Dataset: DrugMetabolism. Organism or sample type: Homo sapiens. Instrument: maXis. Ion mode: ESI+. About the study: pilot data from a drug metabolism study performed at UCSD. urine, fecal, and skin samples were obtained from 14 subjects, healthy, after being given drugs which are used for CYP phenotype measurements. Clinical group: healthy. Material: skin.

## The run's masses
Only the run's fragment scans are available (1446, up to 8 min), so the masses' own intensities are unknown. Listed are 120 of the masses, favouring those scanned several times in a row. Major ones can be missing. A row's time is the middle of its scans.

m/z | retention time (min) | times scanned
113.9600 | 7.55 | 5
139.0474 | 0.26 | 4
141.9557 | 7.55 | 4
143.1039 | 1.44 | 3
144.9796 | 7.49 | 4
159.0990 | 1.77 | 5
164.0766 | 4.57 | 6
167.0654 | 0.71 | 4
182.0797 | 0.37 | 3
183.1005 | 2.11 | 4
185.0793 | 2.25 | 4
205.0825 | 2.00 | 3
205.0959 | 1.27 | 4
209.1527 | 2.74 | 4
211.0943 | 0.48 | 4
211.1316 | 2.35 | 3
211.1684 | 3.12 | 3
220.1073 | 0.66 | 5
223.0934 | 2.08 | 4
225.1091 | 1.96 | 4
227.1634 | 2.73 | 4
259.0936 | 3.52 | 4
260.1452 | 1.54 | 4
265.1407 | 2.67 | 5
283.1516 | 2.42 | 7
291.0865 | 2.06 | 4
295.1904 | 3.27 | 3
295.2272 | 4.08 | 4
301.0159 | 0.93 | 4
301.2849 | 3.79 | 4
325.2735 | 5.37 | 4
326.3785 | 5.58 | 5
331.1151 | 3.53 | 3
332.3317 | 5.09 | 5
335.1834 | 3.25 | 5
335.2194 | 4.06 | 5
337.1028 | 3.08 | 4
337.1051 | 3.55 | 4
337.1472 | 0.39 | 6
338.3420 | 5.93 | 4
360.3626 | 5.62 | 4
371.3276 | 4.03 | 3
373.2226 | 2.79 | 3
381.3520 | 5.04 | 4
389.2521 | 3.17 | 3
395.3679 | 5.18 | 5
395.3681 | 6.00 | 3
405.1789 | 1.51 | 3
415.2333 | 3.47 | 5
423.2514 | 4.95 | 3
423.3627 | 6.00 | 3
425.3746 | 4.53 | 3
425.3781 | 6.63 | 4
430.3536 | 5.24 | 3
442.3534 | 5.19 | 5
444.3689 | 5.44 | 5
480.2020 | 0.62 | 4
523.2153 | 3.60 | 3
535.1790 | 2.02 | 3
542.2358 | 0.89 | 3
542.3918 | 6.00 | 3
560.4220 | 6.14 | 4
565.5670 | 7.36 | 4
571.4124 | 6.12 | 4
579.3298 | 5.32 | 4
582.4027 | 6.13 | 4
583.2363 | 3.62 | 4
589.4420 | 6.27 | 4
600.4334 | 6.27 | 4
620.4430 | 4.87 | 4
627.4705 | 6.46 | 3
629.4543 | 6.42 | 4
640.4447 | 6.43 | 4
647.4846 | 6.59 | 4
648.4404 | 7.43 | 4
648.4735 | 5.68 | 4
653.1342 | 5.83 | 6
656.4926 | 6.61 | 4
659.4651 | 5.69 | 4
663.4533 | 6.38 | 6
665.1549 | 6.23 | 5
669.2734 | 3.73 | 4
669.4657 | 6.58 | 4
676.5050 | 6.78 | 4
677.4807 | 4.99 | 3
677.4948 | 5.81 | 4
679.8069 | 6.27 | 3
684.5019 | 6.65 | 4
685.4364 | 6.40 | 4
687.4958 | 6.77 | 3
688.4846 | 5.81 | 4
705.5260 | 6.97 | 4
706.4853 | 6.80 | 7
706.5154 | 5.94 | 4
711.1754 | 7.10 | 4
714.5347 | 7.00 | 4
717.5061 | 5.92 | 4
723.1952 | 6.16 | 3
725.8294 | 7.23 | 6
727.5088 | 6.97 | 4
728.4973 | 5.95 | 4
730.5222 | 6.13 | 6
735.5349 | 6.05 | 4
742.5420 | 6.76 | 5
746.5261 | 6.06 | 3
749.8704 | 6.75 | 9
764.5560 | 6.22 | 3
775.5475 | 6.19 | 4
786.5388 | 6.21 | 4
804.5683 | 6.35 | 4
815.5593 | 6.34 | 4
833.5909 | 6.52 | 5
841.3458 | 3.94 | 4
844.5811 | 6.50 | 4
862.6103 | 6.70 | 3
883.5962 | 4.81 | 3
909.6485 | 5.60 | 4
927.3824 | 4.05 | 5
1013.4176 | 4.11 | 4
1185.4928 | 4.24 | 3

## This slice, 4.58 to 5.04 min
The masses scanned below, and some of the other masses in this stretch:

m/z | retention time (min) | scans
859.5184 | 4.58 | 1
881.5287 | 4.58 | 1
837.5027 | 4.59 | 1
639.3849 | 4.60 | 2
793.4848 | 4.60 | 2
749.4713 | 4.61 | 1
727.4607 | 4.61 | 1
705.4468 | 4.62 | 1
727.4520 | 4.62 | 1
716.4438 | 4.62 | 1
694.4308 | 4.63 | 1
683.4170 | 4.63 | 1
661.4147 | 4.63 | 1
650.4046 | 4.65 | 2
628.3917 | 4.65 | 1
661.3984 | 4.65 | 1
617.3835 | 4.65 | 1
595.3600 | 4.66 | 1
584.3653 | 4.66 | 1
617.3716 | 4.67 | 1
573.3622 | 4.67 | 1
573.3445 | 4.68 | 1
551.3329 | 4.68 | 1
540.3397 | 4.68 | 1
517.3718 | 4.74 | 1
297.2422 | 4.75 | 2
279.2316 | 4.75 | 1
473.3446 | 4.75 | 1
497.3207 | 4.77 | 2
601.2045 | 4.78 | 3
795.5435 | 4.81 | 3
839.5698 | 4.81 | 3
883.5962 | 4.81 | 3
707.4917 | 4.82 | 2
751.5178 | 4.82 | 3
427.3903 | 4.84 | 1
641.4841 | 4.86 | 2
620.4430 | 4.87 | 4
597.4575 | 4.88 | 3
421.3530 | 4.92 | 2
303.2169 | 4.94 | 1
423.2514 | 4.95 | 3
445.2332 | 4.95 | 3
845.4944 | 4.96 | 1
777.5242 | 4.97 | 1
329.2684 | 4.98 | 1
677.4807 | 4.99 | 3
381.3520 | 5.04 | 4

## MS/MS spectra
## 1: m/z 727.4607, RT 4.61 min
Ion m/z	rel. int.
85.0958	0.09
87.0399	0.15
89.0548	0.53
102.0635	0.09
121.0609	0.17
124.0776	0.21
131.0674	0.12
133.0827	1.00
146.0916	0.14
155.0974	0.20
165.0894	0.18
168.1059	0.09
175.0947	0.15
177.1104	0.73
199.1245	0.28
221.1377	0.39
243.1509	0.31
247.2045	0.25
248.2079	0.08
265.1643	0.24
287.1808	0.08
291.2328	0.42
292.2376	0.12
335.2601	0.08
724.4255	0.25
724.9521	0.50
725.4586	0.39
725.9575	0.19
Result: Tentative composition C37H68NaO12+. The call may need more than this one scan.

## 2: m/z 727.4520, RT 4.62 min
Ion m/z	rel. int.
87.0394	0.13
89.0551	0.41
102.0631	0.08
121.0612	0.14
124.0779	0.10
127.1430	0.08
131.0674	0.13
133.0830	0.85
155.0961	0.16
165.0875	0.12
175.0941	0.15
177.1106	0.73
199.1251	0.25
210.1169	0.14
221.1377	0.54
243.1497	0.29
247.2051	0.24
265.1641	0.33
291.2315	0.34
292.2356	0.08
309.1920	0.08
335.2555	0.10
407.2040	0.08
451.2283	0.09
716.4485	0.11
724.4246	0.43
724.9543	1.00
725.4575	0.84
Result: Tentative composition C37H68NaO12+. The call may need more than this one scan.

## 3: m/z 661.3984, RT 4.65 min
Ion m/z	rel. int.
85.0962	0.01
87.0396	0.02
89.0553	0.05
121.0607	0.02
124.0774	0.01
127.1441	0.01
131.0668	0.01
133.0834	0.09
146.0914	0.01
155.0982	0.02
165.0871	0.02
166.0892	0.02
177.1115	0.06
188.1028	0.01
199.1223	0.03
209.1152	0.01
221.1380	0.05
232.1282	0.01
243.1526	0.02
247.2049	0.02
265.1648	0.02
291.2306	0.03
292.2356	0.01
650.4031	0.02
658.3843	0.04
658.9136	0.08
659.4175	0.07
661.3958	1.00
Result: Tentative composition C30H61O15+.

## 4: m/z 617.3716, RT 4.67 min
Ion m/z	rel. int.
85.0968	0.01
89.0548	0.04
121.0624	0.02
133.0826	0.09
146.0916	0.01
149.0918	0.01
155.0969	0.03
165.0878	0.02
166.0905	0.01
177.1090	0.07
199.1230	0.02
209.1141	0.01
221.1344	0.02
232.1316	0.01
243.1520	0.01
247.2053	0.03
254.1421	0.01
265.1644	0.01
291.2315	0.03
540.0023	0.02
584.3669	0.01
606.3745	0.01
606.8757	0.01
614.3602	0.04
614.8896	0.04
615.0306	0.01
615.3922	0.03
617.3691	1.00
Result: Tentative composition C28H57O14+. This scan alone may not settle the call.

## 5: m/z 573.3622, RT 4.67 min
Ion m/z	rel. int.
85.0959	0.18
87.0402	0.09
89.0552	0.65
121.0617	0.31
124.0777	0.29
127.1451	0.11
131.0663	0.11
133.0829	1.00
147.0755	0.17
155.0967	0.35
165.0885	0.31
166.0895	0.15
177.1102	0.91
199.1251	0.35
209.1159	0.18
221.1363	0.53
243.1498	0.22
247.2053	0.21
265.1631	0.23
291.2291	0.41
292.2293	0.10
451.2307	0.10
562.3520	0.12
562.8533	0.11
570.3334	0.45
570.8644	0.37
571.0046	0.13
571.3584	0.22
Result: Tentative composition C30H53O10+. This scan alone may not settle the call.

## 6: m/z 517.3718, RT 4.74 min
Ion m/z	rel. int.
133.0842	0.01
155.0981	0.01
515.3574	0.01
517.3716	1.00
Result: Tentative composition C26H54NaO8+. This scan alone may not settle the call.

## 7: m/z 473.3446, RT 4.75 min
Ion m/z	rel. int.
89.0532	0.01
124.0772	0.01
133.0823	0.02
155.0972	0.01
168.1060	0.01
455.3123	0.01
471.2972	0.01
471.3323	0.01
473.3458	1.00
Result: Tentative composition C26H49O7+. This scan alone may not settle the call.

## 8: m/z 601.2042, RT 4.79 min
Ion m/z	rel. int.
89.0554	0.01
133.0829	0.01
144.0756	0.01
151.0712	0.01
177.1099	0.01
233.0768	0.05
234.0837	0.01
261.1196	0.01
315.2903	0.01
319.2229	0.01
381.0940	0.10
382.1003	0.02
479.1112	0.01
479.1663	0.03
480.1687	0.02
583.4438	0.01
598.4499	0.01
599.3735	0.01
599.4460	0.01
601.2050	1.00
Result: Tentative composition C25H38NaO15+. The call may need more than this one scan.

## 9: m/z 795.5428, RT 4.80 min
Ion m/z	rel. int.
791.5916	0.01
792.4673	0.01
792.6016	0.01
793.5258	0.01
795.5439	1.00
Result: Tentative composition C39H80NaO14+. Another ion of the same compound would help confirm this.

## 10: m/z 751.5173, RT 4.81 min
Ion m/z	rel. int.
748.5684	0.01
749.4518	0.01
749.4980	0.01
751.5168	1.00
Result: The ion is C37H76NaO13+. Another ion of the same compound would help confirm this.

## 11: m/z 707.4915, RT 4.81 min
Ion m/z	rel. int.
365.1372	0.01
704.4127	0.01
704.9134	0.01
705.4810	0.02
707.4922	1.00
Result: Tentative composition C35H72NaO12+. Another ion of the same compound would help confirm this.

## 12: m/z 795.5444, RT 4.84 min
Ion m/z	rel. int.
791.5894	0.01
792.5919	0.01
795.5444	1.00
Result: Tentative composition C39H80NaO14+. Another ion of the same compound would help confirm this.

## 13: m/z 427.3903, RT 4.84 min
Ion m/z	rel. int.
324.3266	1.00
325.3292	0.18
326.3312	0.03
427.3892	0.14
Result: [M+H]+ of C25H50N2O3; a weak lead is carboxymethyl-dimethyl-[3-(octadecanoylamino)propyl]azanium, CCCCCCCCCCCCCCCCCC(=O)NCCC[N+](C)(C)CC(=O)[O-] or something close to it.
Assigned peaks: 324.3266 C21H42NO+; 427.3892 precursor

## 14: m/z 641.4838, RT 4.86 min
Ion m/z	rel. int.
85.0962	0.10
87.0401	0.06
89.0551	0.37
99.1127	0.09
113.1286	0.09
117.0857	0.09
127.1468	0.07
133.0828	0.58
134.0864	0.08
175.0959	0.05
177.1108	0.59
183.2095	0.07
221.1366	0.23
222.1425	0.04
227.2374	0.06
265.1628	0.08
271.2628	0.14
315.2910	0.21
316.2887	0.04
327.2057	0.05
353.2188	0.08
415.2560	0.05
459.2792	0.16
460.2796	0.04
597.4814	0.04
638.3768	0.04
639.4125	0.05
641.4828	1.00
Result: [M+H]+ of C33H68O11; a weak lead is C13-Alcohol-10-ethoxylate, CCCCCCCCCCCCCOCCOCCOCCOCCOCCOCCOCCOCCOCCOCCO or something close to it. Likely class: Organooxygen compounds.
Structure candidates for C33H68O11 [M+H]+, most likely first: C13-Alcohol-10-ethoxylate, CCCCCCCCCCCCCOCCOCCOCCOCCOCCOCCOCCOCCOCCOCCO: 0.34; CC(C)CCCCCCCCCCOCCOCCOCCOCCOCCOCCOCCOCCOCCOCCO: 0.03; not listed: 0.63
Assigned peaks: 127.1468 C9H19+; 175.0959 C8H15O4+; 177.1108 C8H17O4+; 183.2095 C13H27+; 221.1366 C10H21O5+; 227.2374 C15H31O+; 265.1628 C12H25O6+; 271.2628 C17H35O2+; 315.2910 C19H39O3+; 353.2188 C16H33O8+; 415.2560 C18H39O10+; 459.2792 C20H43O11+; 641.4828 precursor

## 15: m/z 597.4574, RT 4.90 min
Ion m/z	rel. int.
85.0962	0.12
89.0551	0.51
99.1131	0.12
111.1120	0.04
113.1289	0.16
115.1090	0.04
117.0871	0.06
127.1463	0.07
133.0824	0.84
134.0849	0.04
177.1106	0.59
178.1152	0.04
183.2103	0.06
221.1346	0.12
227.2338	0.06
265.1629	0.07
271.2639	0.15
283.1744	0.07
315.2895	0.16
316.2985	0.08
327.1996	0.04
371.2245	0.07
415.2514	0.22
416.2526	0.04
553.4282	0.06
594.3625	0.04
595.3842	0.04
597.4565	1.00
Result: Ion C31H65O10+, likely [M+H]+ of C31H64O10; structure open.

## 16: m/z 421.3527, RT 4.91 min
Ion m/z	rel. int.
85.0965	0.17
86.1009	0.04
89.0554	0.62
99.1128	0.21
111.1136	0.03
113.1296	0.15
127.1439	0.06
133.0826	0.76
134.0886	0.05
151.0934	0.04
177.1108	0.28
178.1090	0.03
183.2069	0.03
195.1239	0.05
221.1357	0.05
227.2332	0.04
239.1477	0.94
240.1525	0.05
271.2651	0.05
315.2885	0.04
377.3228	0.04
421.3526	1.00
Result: The ion is C23H49O6+. This scan alone may not settle the call.

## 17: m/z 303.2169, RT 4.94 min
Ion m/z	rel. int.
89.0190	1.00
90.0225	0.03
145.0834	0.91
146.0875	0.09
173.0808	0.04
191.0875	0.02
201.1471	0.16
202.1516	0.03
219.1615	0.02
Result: The ion is C16H31O5+. This scan alone may not settle the call. Much of the strong signal is not assigned to this ion.

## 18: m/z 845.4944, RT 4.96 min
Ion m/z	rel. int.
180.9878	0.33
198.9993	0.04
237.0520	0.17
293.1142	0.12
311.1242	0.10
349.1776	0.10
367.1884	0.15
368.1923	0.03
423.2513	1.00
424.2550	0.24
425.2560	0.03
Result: Tentative composition C40H79O14P2+.
Assigned peaks: 180.9878 C4H6O6P+; 198.9993 C4H8O7P+

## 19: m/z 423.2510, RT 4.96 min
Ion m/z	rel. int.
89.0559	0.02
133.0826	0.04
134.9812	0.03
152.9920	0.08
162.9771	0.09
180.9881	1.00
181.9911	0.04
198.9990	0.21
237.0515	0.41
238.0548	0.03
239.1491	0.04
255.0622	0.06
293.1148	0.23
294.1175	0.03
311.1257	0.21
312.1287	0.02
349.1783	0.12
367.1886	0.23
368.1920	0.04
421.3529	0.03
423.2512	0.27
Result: Likely dibutyl 2-dibutoxyphosphorylbutanedioate, CCCCOC(=O)CC(C(=O)OCCCC)P(=O)(OCCCC)OCCCC (C20H39O7P, [M+H]+).
Structure candidates for C20H39O7P [M+H]+, most likely first: dibutyl 2-dibutoxyphosphorylbutanedioate, CCCCOC(=O)CC(C(=O)OCCCC)P(=O)(OCCCC)OCCCC: 0.76; not listed: 0.24
Assigned peaks: 162.9771 C4H4O5P+; 180.9881 C4H6O6P+; 198.9990 C4H8O7P+; 237.0515 C8H14O6P+; 255.0622 C8H16O7P+; 293.1148 C12H22O6P+; 311.1257 C12H24O7P+; 349.1783 C16H30O6P+; 367.1886 C16H32O7P+; 423.2512 precursor

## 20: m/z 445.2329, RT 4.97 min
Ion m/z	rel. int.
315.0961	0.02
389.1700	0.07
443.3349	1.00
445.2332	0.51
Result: Comes out with scan 19, and the two masses fit one molecule, C20H39O7P, as [M+H]+ there and [M+Na]+ here. That would make the ion C20H39NaO7P+.

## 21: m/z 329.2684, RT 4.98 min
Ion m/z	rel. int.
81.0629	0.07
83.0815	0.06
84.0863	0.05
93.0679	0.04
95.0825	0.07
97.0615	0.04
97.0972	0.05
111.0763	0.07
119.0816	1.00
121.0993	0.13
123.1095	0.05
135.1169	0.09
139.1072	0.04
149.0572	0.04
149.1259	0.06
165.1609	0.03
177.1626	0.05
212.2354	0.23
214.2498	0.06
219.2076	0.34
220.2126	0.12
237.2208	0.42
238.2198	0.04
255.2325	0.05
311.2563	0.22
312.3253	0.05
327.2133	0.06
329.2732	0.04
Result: Tentative composition C19H37O4+. This scan alone may not settle the call.

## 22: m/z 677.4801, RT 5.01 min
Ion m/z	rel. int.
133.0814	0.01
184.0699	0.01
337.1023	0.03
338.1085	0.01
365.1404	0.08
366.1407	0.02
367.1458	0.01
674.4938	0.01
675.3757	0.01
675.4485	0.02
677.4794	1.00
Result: The ion is C34H70NaO11+. Another ion of the same compound would help confirm this.

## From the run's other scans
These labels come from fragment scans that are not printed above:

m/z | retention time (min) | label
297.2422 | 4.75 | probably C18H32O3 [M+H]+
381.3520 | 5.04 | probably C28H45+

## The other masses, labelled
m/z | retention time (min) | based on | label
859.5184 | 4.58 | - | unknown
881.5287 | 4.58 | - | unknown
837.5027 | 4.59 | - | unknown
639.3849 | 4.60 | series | likely a PEG-type polymer or detergent, one of a series with steps of C2H4O
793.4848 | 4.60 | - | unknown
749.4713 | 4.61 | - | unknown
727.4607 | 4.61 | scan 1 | tentatively C37H68NaO12+
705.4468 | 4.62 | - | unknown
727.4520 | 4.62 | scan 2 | tentatively C37H68NaO12+
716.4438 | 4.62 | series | likely a PEG-type polymer or detergent, one of a series with steps of C2H4O
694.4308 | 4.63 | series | likely a PEG-type polymer or detergent, one of a series with steps of C2H4O
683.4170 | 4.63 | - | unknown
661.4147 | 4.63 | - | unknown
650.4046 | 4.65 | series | likely a PEG-type polymer or detergent, one of a series with steps of C2H4O
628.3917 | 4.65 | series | likely a PEG-type polymer or detergent, one of a series with steps of C2H4O
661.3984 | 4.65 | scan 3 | tentatively C30H61O15+, in a PEG-type series, so probably a contaminant
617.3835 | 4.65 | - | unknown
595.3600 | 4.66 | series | likely a PEG-type polymer or detergent, one of a series with steps of C2H4O
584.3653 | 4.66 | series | likely a PEG-type polymer or detergent, one of a series with steps of C2H4O
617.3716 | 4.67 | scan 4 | tentatively C28H57O14+, in a PEG-type series, so probably a contaminant
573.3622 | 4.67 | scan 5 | tentatively C30H53O10+
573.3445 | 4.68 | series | likely a PEG-type polymer or detergent, one of a series with steps of C2H4O
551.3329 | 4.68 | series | likely a PEG-type polymer or detergent, one of a series with steps of C2H4O
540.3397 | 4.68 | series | likely a PEG-type polymer or detergent, one of a series with steps of C2H4O
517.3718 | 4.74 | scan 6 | tentatively C26H54NaO8+
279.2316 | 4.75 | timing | probably [M+H-H2O]+ of the molecule that gives 297.2422 (C18H32O3)
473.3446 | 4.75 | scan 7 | tentatively C26H49O7+
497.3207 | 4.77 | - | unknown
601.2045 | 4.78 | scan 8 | tentatively C25H38NaO15+
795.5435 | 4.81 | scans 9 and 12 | tentatively C39H80NaO14+
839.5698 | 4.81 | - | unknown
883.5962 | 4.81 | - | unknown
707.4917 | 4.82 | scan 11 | tentatively C35H72NaO12+
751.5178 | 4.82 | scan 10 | probably C37H76NaO13+
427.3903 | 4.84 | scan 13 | tentatively carboxymethyl-dimethyl-[3-(octadecanoylamino)propyl]azanium or an isomer, C25H50N2O3 [M+H]+, usually a lab contaminant
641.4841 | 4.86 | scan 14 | tentatively C13-Alcohol-10-ethoxylate or an isomer, C33H68O11 [M+H]+, usually a lab contaminant
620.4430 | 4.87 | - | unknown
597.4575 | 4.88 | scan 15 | probably C31H64O10 [M+H]+
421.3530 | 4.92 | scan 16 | probably C23H49O6+
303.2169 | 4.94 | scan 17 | probably C16H31O5+ (the spectrum may be mixed)
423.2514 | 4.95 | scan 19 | likely dibutyl 2-dibutoxyphosphorylbutanedioate, C20H39O7P [M+H]+, usually a lab contaminant
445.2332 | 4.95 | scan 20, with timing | probably [M+Na]+ of the molecule that gives 423.2514 (likely dibutyl 2-dibutoxyphosphorylbutanedioate), usually a lab contaminant
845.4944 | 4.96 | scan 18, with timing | probably [2M+H]+ of the molecule that gives 423.2514 (likely dibutyl 2-dibutoxyphosphorylbutanedioate), usually a lab contaminant
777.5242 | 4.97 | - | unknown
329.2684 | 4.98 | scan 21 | tentatively C19H37O4+
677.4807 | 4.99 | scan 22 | probably C34H70NaO11+

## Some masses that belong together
- At 4.75 min, 2 masses probably come from one molecule, C18H32O3: 297.2422 [M+H]+ and 279.2316 [M+H-H2O]+.
- At 4.95 min, 3 masses probably come from one molecule, likely dibutyl 2-dibutoxyphosphorylbutanedioate (C20H39O7P), usually a lab contaminant: 423.2514 [M+H]+, 445.2332 [M+Na]+ and 845.4944 [2M+H]+.